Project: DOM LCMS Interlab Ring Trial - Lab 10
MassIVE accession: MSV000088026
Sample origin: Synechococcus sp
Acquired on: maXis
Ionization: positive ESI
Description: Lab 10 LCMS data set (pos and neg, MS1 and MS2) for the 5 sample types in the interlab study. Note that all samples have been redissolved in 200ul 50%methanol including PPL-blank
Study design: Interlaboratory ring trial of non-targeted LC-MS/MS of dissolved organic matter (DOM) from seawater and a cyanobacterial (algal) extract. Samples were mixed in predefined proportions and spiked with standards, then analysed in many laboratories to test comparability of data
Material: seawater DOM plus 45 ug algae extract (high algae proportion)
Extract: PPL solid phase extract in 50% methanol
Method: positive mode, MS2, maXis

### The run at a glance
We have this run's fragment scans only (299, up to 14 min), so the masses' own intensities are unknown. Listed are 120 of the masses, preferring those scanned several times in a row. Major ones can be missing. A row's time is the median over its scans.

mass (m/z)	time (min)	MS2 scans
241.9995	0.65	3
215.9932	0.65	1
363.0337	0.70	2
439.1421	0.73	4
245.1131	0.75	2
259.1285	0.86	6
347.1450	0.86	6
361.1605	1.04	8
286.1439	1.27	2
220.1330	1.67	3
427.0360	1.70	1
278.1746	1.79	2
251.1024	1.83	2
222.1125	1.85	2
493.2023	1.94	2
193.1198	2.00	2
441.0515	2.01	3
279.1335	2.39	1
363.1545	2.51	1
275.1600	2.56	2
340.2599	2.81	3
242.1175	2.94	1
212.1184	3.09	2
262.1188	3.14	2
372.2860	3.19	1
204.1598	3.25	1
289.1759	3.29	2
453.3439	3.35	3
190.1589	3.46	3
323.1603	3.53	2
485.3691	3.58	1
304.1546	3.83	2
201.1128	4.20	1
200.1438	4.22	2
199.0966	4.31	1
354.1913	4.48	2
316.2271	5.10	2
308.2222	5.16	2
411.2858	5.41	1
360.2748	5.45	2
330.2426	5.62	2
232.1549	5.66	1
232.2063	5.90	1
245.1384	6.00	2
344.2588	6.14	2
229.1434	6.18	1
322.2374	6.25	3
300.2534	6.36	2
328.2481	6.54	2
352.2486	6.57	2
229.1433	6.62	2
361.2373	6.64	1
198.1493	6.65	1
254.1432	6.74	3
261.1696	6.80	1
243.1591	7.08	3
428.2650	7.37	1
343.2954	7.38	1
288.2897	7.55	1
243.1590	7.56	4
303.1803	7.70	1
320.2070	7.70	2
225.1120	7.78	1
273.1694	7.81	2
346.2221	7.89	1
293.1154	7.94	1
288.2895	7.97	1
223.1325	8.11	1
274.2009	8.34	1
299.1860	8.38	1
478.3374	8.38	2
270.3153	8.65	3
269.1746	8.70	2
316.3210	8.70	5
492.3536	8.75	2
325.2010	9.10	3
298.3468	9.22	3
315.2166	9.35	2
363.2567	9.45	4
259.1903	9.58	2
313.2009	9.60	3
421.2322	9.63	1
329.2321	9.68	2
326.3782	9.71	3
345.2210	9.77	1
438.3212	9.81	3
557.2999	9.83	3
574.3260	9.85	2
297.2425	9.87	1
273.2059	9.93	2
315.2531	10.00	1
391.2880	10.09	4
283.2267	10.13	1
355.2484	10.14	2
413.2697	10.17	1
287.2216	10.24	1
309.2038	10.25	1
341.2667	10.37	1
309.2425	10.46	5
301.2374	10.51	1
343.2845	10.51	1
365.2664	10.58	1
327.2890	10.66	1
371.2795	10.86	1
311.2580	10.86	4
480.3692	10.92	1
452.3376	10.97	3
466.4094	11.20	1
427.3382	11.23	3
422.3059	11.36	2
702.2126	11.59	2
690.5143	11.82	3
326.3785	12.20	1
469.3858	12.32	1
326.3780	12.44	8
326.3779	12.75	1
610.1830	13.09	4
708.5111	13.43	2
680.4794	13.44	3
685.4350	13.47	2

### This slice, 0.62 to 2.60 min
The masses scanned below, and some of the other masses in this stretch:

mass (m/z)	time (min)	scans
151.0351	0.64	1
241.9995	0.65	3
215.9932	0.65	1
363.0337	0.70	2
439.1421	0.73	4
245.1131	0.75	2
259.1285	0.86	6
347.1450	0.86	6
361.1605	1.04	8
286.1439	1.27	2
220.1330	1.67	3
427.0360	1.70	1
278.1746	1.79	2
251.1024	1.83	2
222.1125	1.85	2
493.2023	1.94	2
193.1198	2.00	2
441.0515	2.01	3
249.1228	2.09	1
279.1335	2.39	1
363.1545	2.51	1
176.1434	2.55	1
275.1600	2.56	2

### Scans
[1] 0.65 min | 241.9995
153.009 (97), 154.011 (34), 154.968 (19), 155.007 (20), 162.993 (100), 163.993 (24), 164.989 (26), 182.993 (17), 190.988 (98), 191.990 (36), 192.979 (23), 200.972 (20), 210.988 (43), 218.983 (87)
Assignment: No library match. Formula: undetermined.

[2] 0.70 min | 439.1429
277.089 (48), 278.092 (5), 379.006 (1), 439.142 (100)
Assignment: Ion C15H28NaO13+, likely [M+Na]+ of C15H28O13; structure open.
Peak assignments:
439.142 C15H28NaO13+ precursor
277.089 C9H18NaO8+

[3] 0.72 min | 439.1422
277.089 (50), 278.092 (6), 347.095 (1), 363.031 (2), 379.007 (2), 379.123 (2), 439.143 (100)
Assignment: Ion C15H28NaO13+, likely [M+Na]+ of C15H28O13; structure open.
Peak assignments:
439.143 C15H28NaO13+ precursor
277.089 C9H18NaO8+

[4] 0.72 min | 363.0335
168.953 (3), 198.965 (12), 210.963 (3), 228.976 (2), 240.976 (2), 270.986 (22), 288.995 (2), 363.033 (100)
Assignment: Reads as inorganic or metal-containing ion.

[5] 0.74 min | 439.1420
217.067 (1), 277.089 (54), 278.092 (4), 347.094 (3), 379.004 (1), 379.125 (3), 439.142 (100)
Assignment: Ion C15H28NaO13+, likely [M+Na]+ of C15H28O13; structure open.
Peak assignments:
439.142 C15H28NaO13+ precursor
347.094 C12H20NaO10+ (C3H8O3 lost)
277.089 C9H18NaO8+

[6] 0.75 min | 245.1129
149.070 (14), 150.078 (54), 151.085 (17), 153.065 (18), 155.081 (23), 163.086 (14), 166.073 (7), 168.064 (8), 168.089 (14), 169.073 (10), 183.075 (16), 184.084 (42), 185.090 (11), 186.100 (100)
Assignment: Likely Palythine, COC1=C(NCC(=O)O)CC(O)(CO)CC1=N (C10H16N2O5, [M+H]+).
Ranked candidates for C10H16N2O5 [M+H]+:
Palythine, COC1=C(NCC(=O)O)CC(O)(CO)CC1=N (0.79)
none of these (0.21)
Peak assignments:
184.084 C8H12N2O3+•
183.075 C8H11N2O3+ (C2H6O2 lost)
169.073 C8H11NO3+•
168.089 C8H12N2O2+•
168.064 C8H10NO3+ (C2H7NO2 lost)
163.086 C9H11N2O+
155.081 C7H11N2O2+ (C3H6O3 lost)
153.065 C7H9N2O2+ (C3H8O3 lost)
150.078 C8H10N2O+•
149.070 C8H9N2O+

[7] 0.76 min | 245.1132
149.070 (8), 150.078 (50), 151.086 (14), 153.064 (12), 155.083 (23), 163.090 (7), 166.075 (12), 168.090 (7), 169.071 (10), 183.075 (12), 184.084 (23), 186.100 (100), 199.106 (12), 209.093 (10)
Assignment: Likely Palythine, COC1=C(NCC(=O)O)CC(O)(CO)CC1=N (C10H16N2O5, [M+H]+).
Ranked candidates for C10H16N2O5 [M+H]+:
Palythine, COC1=C(NCC(=O)O)CC(O)(CO)CC1=N (0.79)
none of these (0.21)
Peak assignments:
199.106 C9H15N2O3+ (CH2O2 lost)
184.084 C8H12N2O3+•
183.075 C8H11N2O3+ (C2H6O2 lost)
151.086 C8H11N2O+ (C2H6O4 lost)
150.078 C8H10N2O+•
149.070 C8H9N2O+

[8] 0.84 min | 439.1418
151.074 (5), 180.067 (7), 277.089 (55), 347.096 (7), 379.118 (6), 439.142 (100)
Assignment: Ion C15H28NaO13+, likely [M+Na]+ of C15H28O13; structure open.
Ranked candidates for C15H28O13 [M+Na]+:
OCC(O)COC1OC(CO)C(OC2OC(CO)C(O)C(O)C2O)C(O)C1O (0.37)
OCC(O)COC1OC(C(O)CO)C(O)C1OC1OC(CO)C(O)C(O)C1O (0.06)
OCC(O)COC1OC(COC2OC(CO)C(O)C(O)C2O)C(O)C(O)C1O (0.05)
OCC(CO)OC1OC(CO)C(OC2OC(CO)C(O)C(O)C2O)C(O)C1O (0.05)
none of these (0.47)
Peak assignments:
439.142 C15H28NaO13+ precursor
379.118 C13H24NaO11+ (C2H4O2 lost)
347.096 C14H19O10+
277.089 C9H18NaO8+
151.074 C9H11O2+

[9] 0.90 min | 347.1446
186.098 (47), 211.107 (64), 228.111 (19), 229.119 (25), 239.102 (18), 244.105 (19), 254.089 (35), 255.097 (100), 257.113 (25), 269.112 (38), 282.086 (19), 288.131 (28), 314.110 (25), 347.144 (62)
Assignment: Ion C14H23N2O8+, likely [M+H]+ of C14H22N2O8; structure open.
Peak assignments:
347.144 C14H23N2O8+ precursor
314.110 C13H18N2O7+•
288.131 C12H20N2O6+•
269.112 C12H17N2O5+ (C2H6O3 lost)
257.113 C11H17N2O5+ (C3H6O3 lost)
255.097 C11H15N2O5+ (C3H8O3 lost)
254.089 C11H14N2O5+•
244.105 C10H16N2O5+•
239.102 C11H15N2O4+
229.119 C10H17N2O4+
228.111 C10H16N2O4+•
211.107 C10H15N2O3+

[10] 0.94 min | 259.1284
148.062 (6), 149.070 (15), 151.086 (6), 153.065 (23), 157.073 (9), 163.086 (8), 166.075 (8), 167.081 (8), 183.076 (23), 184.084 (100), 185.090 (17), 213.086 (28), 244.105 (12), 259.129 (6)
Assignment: Ion C11H19N2O5+, likely [M+H]+ of C11H18N2O5; structure open.
Peak assignments:
259.129 C11H19N2O5+ precursor
244.105 C10H16N2O5+•
213.086 C9H13N2O4+ (C2H6O lost)
184.084 C8H12N2O3+•
183.076 C8H11N2O3+ (C3H8O2 lost)
167.081 C8H11N2O2+ (C3H8O3 lost)
163.086 C9H11N2O+
153.065 C7H9N2O2+
151.086 C8H11N2O+
149.070 C8H9N2O+

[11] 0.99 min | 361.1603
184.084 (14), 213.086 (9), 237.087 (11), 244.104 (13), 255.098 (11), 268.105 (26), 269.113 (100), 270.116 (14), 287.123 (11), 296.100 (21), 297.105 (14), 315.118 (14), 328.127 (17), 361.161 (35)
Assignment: Ion C15H25N2O8+, likely [M+H]+ of C15H24N2O8; structure open. Likely class: Carboxylic acids and derivatives.
Peak assignments:
361.161 C15H25N2O8+ precursor
328.127 C14H20N2O7+•
315.118 C13H19N2O7+ (C2H6O lost)
296.100 C13H16N2O6+•
287.123 C12H19N2O6+ (C3H6O2 lost)
269.113 C12H17N2O5+ (C3H8O3 lost)
268.105 C12H16N2O5+•
244.104 C10H16N2O5+•
213.086 C9H13N2O4+
184.084 C8H12N2O3+•

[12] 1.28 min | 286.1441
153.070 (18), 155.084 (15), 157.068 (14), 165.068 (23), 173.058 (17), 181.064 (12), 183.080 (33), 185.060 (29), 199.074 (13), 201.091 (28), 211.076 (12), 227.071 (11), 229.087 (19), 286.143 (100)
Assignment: Ion C17H20NO3+, likely [M+H]+ of C17H19NO3; structure open. This scan alone may not settle the call.
Peak assignments:
286.143 C17H20NO3+ precursor
201.091 C13H13O2+ (C4H7NO lost)
199.074 C13H11O2+ (C4H9NO lost)
185.060 C12H9O2+
183.080 C13H11O+
181.064 C13H9O+
173.058 C11H9O2+
165.068 C13H9+
153.070 C12H9+

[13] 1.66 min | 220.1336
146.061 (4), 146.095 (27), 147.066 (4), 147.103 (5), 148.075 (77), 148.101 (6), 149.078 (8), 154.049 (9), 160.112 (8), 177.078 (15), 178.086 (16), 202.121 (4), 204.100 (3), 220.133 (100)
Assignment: Ion C13H18NO2+, likely [M+H]+ of C13H17NO2; structure open.
Peak assignments:
220.133 C13H18NO2+ precursor
204.100 C12H14NO2+ (CH4 lost)
202.121 C13H16NO+ (H2O lost)
178.086 C10H12NO2+ (C3H6 lost)
177.078 C10H11NO2+•
160.112 C11H14N+ (C2H4O2 lost)
148.075 C9H10NO+ (C4H8O lost)
146.095 C10H12N+ (C3H6O2 lost)

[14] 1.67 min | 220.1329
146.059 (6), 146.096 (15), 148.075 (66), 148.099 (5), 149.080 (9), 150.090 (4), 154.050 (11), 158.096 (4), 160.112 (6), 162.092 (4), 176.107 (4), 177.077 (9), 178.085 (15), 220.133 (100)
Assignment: Ion C13H18NO2+, likely [M+H]+ of C13H17NO2; structure open.
Peak assignments:
220.133 C13H18NO2+ precursor
178.085 C10H12NO2+ (C3H6 lost)
177.077 C10H11NO2+•
176.107 C11H14NO+ (C2H4O lost)
160.112 C11H14N+ (C2H4O2 lost)
158.096 C11H12N+ (C2H6O2 lost)
150.090 C9H12NO+ (C4H6O lost)
148.075 C9H10NO+ (C4H8O lost)
146.096 C10H12N+ (C3H6O2 lost)
146.059 C9H8NO+ (C4H10O lost)

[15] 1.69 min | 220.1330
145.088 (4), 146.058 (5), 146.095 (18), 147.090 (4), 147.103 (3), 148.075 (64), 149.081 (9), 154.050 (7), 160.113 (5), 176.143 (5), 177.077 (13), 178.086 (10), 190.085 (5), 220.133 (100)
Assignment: Ion C13H18NO2+, likely [M+H]+ of C13H17NO2; structure open.
Peak assignments:
220.133 C13H18NO2+ precursor
190.085 C11H12NO2+ (C2H6 lost)
178.086 C10H12NO2+ (C3H6 lost)
177.077 C10H11NO2+•
176.143 C12H18N+ (CO2 lost)
148.075 C9H10NO+ (C4H8O lost)
146.095 C10H12N+ (C3H6O2 lost)

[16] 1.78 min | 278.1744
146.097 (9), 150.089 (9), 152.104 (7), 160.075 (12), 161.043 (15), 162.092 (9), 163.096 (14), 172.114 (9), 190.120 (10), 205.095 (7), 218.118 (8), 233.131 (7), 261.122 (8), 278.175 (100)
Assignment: Ion C16H24NO3+, likely [M+H]+ of C16H23NO3; structure open.

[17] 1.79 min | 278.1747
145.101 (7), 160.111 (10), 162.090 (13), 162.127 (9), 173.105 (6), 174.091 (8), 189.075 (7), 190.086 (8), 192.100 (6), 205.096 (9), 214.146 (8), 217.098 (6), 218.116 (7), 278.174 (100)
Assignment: Ion C16H24NO3+, likely [M+H]+ of C16H23NO3; structure open.

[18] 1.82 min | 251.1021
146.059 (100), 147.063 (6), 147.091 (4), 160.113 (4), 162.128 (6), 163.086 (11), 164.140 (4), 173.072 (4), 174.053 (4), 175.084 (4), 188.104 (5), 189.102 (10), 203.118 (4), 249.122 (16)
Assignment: Ion C12H15N2O4+, likely [M+H]+ of C12H14N2O4; structure open. This scan alone may not settle the call.
Peak assignments:
189.102 C11H13N2O+ (CH2O3 lost)
163.086 C9H11N2O+ (C3H4O3 lost)
147.091 C9H11N2+
146.059 C9H8NO+

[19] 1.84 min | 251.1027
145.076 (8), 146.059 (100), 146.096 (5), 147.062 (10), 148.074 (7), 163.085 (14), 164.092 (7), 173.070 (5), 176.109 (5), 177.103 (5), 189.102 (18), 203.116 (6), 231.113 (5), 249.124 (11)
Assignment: Best ion formula, uncertain: C12H15N2O4+.
Peak assignments:
189.102 C11H13N2O+ (CH2O3 lost)
177.103 C10H13N2O+ (C2H2O3 lost)
173.070 C10H9N2O+ (C2H6O3 lost)
163.085 C9H11N2O+ (C3H4O3 lost)
146.096 C10H12N+
146.059 C9H8NO+
145.076 C9H9N2+

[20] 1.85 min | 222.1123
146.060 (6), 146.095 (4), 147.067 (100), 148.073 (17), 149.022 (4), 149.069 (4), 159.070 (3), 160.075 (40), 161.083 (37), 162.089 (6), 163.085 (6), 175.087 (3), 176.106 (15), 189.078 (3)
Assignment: Ion C12H16NO3+, likely [M+H]+ of C12H15NO3; structure open.
Peak assignments:
176.106 C11H14NO+ (CH2O2 lost)
161.083 C10H11NO+•
160.075 C10H10NO+ (C2H6O2 lost)
147.067 C9H9NO+•
146.095 C10H12N+ (C2H4O3 lost)
146.060 C9H8NO+ (C3H8O2 lost)

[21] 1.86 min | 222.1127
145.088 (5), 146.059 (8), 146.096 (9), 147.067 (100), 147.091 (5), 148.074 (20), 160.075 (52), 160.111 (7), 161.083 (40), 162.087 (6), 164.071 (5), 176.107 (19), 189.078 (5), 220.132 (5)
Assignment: Ion C12H16NO3+, likely [M+H]+ of C12H15NO3; structure open.
Peak assignments:
176.107 C11H14NO+ (CH2O2 lost)
161.083 C10H11NO+•
160.111 C11H14N+ (CH2O3 lost)
160.075 C10H10NO+ (C2H6O2 lost)
147.067 C9H9NO+•
146.096 C10H12N+ (C2H4O3 lost)
146.059 C9H8NO+ (C3H8O2 lost)

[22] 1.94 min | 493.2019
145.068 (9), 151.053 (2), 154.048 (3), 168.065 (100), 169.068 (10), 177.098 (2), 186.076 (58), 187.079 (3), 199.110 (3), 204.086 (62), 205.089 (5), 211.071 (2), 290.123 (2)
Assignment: Best ion formula, uncertain: C20H33N2O12+.
Peak assignments:
204.086 C8H14NO5+
186.076 C8H12NO4+
168.065 C8H10NO3+

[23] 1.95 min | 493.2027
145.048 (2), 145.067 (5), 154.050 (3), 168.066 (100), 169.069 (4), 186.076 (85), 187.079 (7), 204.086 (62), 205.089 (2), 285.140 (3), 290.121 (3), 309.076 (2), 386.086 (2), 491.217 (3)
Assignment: Best ion formula, uncertain: C20H33N2O12+.
Peak assignments:
204.086 C8H14NO5+
186.076 C8H12NO4+
168.066 C8H10NO3+

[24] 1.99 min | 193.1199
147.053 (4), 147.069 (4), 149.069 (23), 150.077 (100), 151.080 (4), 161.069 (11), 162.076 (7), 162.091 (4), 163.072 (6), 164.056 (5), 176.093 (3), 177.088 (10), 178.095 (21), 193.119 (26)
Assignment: Ion C8H13N6+, likely [M+H]+ of C8H12N6; structure open.
Peak assignments:
193.119 C8H13N6+ precursor
178.095 C7H10N6+•
177.088 C7H9N6+ (CH4 lost)
163.072 C6H7N6+ (C2H6 lost)
162.076 C7H8N5+ (CH5N lost)
161.069 C7H7N5+•
150.077 C6H8N5+ (C2H5N lost)
149.069 C6H7N5+•

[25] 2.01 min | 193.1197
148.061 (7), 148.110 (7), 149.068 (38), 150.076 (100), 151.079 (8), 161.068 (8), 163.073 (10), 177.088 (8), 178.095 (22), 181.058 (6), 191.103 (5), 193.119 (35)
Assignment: Ion C8H13N6+, likely [M+H]+ of C8H12N6; structure open.
Peak assignments:
193.119 C8H13N6+ precursor
178.095 C7H10N6+•
177.088 C7H9N6+ (CH4 lost)
163.073 C6H7N6+ (C2H6 lost)
150.076 C6H8N5+ (C2H5N lost)
149.068 C6H7N5+•
148.061 C6H6N5+ (C2H7N lost)

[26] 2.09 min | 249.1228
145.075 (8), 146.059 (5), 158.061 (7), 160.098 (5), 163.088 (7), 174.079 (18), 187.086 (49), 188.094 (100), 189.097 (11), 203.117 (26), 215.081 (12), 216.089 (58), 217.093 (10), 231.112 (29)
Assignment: Ion C13H17N2O3+, likely [M+H]+ of C13H16N2O3; structure open.
Ranked candidates for C13H16N2O3 [M+H]+:
Cc1c(CO)c2c(n1C)C(=O)C=C(N(C)C)C2=O (0.18)
none of these (0.82)
Peak assignments:
231.112 C13H15N2O2+ (H2O lost)
216.089 C12H12N2O2+•
215.081 C12H11N2O2+
203.117 C12H15N2O+ (CH2O2 lost)
188.094 C11H12N2O+•
187.086 C11H11N2O+ (C2H6O2 lost)
174.079 C10H10N2O+•
146.059 C9H8NO+
145.075 C9H9N2+

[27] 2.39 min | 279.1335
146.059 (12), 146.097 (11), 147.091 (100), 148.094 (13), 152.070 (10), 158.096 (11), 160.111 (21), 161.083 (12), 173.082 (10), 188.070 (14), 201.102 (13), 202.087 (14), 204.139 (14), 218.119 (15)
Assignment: Best ion formula, uncertain: C14H19N2O4+.
Ranked candidates for C14H18N2O4 [M+H]+:
alpha-ribazole, Cc1cc2ncn(C3OC(CO)C(O)C3O)c2cc1C (0.49)
none of these (0.51)
Peak assignments:
204.139 C13H18NO+ (CHNO3 lost)
201.102 C12H13N2O+ (C2H6O3 lost)
188.070 C11H10NO2+ (C3H9NO2 lost)
161.083 C10H11NO+•
160.111 C11H14N+
158.096 C11H12N+
152.070 C8H10NO2+
147.091 C9H11N2+
146.059 C9H8NO+

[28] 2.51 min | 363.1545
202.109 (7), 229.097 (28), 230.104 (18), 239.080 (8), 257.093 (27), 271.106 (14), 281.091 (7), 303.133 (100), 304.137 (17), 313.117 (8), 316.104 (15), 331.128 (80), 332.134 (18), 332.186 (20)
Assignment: Ion C18H23N2O6+, likely [M+H]+ of C18H22N2O6; structure open.
Peak assignments:
331.128 C17H19N2O5+ (CH4O lost)
316.104 C16H16N2O5+•
313.117 C17H17N2O4+
303.133 C16H19N2O4+ (C2H4O2 lost)
281.091 C16H13N2O3+
271.106 C15H15N2O3+ (C3H8O3 lost)
230.104 C13H14N2O2+•
229.097 C13H13N2O2+

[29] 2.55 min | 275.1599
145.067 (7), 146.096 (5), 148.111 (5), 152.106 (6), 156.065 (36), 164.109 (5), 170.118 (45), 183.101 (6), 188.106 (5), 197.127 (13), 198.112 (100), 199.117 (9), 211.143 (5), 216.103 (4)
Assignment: Likely CC(=O)NCCCCNC(CCCC(=O)O)C(=O)O or a close isomer (C12H22N2O5, [M+H]+).
Ranked candidates for C12H22N2O5 [M+H]+:
CC(=O)NCCCCNC(CCCC(=O)O)C(=O)O (0.45)
none of these (0.55)
Peak assignments:
211.143 C11H19N2O2+ (CH2O2 + H2O lost)
198.112 C10H16NO3+ (C2H7NO2 lost)
197.127 C10H17N2O2+ (C2H6O3 lost)
183.101 C10H15O3+ (C2H8N2O2 lost)
170.118 C9H16NO2+
156.065 C7H10NO3+
152.106 C9H14NO+
148.111 C10H14N+
146.096 C10H12N+

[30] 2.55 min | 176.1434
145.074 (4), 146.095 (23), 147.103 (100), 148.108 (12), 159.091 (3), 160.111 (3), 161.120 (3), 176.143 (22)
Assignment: Ion formula C12H18N+; adduct and structure open.
Peak assignments:
176.143 C12H18N+ precursor
147.103 C10H13N+•
146.095 C10H12N+ (C2H6 lost)

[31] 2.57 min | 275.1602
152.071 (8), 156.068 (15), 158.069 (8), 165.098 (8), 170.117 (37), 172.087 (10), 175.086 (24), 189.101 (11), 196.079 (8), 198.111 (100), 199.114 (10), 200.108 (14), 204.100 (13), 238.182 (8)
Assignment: Best ion formula, uncertain: C12H23N2O5+.
Peak assignments:
198.111 C10H16NO3+ (C2H7NO2 lost)
189.101 C11H13N2O+
175.086 C10H11N2O+
170.117 C9H16NO2+
156.068 C10H8N2+•

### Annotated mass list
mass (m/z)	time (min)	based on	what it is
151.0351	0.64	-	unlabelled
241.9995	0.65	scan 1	unlabelled
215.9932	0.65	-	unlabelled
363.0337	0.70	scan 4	probably an inorganic or metal-containing ion
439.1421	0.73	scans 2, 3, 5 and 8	probably C15H28O13 [M+Na]+
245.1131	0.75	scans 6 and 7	likely Palythine, C10H16N2O5 [M+H]+
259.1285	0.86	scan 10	probably C11H18N2O5 [M+H]+
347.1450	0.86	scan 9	probably C14H22N2O8 [M+H]+
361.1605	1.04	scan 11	probably C15H24N2O8 [M+H]+
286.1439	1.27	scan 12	probably C17H19NO3 [M+H]+
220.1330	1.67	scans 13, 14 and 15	probably C13H17NO2 [M+H]+
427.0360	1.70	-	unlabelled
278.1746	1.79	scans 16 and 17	probably C16H23NO3 [M+H]+
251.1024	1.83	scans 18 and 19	probably C12H14N2O4 [M+H]+
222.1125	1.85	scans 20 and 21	probably C12H15NO3 [M+H]+
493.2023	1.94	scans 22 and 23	tentatively C20H33N2O12+
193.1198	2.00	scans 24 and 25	probably C8H12N6 [M+H]+
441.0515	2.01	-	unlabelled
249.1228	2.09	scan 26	probably C13H16N2O3 [M+H]+
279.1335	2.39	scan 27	tentatively C14H19N2O4+
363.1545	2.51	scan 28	probably C18H22N2O6 [M+H]+
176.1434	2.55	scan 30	C12H18N+
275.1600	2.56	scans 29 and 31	likely CC(=O)NCCCCNC(CCCC(=O)O)C(=O)O or an isomer, C12H22N2O5 [M+H]+